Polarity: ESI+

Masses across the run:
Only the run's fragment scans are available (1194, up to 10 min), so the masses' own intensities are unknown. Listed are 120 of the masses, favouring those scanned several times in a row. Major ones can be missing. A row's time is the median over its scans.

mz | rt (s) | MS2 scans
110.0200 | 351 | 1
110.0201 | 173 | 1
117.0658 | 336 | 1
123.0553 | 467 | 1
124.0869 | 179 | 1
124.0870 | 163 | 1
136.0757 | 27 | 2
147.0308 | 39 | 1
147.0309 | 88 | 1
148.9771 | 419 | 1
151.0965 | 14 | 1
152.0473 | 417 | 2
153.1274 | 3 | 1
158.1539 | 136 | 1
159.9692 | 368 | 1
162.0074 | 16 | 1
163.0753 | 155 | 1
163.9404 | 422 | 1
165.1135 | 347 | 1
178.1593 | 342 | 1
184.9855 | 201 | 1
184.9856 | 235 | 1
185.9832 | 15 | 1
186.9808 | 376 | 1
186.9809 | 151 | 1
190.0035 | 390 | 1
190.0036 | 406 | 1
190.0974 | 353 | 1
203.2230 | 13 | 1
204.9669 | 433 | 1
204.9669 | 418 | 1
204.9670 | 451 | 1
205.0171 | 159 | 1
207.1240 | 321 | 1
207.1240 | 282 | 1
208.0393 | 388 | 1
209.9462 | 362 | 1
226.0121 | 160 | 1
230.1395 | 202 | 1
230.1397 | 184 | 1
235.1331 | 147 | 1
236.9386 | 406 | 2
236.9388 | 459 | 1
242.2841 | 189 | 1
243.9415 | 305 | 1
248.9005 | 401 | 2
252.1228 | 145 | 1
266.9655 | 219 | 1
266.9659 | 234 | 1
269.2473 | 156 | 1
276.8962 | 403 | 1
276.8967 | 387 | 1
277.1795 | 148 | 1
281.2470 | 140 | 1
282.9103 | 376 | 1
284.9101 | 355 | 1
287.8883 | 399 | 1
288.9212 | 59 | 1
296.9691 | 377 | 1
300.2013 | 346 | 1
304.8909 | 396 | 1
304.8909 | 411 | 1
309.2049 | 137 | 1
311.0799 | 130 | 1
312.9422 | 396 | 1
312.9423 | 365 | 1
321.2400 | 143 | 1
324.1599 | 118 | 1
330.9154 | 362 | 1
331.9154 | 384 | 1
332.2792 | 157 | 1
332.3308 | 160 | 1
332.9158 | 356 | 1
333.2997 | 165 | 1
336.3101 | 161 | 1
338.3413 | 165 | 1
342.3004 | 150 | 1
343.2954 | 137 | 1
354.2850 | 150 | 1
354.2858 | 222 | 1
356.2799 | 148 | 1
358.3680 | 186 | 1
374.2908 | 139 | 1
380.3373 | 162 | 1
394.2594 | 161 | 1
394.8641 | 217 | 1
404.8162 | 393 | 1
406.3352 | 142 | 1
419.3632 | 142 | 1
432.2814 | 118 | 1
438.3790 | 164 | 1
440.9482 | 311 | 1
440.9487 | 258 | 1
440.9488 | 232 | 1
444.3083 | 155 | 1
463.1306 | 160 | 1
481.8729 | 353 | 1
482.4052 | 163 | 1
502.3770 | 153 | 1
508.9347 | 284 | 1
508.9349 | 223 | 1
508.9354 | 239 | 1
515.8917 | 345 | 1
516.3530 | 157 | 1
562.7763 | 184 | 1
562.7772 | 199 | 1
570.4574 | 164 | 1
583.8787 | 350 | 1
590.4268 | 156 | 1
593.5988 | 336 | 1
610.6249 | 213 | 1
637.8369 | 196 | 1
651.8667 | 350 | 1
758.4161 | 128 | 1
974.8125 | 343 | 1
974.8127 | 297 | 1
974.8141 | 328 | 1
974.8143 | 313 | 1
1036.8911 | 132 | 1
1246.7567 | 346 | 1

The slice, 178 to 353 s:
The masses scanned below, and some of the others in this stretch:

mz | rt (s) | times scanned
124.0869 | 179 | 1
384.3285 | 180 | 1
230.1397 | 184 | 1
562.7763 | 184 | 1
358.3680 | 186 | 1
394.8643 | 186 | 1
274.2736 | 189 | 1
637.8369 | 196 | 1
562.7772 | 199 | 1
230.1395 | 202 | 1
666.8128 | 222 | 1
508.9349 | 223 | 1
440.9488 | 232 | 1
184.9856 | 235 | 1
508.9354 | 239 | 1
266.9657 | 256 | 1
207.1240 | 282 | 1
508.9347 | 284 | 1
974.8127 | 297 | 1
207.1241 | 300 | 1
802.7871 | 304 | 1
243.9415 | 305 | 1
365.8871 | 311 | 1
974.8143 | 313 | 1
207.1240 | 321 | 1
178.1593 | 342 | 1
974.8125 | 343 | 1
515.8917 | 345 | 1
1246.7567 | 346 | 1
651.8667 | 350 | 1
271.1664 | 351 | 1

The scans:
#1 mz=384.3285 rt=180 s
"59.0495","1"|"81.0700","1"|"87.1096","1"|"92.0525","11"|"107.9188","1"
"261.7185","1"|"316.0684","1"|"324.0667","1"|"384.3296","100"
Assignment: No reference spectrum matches. Formula: undetermined.

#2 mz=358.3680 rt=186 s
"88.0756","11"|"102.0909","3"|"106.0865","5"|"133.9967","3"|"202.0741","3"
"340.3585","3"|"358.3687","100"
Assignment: Composition C22H48NO2+; not identified further. Estimated probability 1.00.
Annotated peaks:
m/z 358.3687 C22H48NO2+ precursor
m/z 340.3585 C22H46NO+ (loss of H2O)

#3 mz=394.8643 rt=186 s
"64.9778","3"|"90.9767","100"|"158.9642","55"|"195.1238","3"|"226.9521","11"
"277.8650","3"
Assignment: Likely inorganic or metal-containing ion. Estimated probability 0.80.

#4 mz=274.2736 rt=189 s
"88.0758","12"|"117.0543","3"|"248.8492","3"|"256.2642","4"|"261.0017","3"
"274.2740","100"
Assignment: Composition C16H36NO2+; not identified further. Estimated probability 1.00.
Annotated peaks:
m/z 274.2740 C16H36NO2+ precursor
m/z 256.2642 C16H34NO+ (loss of H2O)
m/z 88.0758 C4H10NO+

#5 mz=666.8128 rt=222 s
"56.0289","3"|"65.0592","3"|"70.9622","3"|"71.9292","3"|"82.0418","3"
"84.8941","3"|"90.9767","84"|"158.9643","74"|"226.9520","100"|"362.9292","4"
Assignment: Likely inorganic or metal-containing ion. Estimated probability 0.80.

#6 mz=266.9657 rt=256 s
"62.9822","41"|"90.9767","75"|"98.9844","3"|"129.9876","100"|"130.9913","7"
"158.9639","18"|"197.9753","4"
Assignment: Likely inorganic or metal-containing ion. Estimated probability 0.80.

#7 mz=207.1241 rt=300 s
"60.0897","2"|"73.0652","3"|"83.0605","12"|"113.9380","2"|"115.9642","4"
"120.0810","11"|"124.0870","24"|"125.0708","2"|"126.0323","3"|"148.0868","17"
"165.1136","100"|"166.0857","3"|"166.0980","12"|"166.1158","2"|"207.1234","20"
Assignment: Ion C10H15N4O+, likely [M+H]+ of C10H14N4O; structure open. Estimated probability 0.80.
Annotated peaks:
m/z 207.1234 C10H15N4O+ precursor
m/z 166.0980 C8H12N3O+ (loss of C2H3N)
m/z 165.1136 C8H13N4+ (loss of C2H2O)
m/z 148.0868 C8H10N3+ (loss of C2H5NO)
m/z 124.0870 C6H10N3+ (loss of C4H5NO)
m/z 120.0810 C8H10N+ (loss of C2H5N3O)
m/z 83.0605 C4H7N2+

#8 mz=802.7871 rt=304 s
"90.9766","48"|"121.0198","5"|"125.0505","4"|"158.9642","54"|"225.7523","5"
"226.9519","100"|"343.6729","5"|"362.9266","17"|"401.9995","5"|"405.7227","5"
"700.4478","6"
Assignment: Probably not a sample metabolite as such: salt cluster ion, C9H13O20Cl2Na11K+. Estimated probability 0.70.

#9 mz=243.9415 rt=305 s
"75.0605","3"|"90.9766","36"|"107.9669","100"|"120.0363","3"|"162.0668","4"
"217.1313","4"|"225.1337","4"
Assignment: Probably not a sample metabolite as such: salt cluster ion, C2NO5F3Na3+. Estimated probability 0.97.

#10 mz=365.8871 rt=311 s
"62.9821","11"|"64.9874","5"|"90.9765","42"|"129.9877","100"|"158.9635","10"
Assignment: Likely inorganic or metal-containing ion. Estimated probability 0.80.

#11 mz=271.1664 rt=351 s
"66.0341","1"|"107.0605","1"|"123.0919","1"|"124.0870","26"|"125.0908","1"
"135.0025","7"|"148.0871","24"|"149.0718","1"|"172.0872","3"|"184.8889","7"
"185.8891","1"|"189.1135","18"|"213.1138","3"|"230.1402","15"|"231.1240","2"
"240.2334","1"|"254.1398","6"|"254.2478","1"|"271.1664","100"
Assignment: Tentative composition C14H19N6+. Estimated probability 0.58.
Annotated peaks:
m/z 271.1664 C14H19N6+ precursor
m/z 254.1398 C14H16N5+ (loss of NH3)
m/z 230.1402 C12H16N5+ (loss of C2H3N)
m/z 213.1138 C12H13N4+ (loss of C2H6N2)
m/z 189.1135 C10H13N4+ (loss of C4H6N2)
m/z 172.0872 C10H10N3+ (loss of C4H9N3)
m/z 148.0871 C8H10N3+
m/z 124.0870 C6H10N3+
m/z 123.0919 C7H11N2+
m/z 107.0605 C6H7N2+

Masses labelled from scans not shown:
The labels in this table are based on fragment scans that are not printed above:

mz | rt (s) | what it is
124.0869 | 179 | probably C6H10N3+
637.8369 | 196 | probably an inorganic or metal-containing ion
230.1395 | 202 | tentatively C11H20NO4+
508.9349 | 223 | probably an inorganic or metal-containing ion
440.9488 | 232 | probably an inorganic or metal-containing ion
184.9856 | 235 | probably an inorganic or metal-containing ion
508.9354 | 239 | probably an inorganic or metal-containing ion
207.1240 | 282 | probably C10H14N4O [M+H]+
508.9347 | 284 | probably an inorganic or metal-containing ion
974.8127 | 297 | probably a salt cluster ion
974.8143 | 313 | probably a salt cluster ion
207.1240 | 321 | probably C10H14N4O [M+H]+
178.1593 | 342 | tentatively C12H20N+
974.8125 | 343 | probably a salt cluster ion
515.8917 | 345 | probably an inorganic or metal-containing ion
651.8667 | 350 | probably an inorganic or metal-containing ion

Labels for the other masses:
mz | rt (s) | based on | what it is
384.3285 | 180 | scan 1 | not assigned
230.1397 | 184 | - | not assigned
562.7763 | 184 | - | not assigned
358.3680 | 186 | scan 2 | C22H48NO2+
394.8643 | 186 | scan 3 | probably an inorganic or metal-containing ion
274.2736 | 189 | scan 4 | C16H36NO2+
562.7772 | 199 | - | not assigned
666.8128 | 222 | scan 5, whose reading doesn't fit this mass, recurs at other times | not assigned (perhaps background, or a peak's tail)
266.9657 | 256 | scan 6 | probably an inorganic or metal-containing ion
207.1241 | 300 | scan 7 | probably C10H14N4O [M+H]+
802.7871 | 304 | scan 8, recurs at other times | probably a salt cluster ion (perhaps background, or a peak's tail)
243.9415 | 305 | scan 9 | probably a salt cluster ion
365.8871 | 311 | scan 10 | probably an inorganic or metal-containing ion
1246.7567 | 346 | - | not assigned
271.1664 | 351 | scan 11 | tentatively C14H19N6+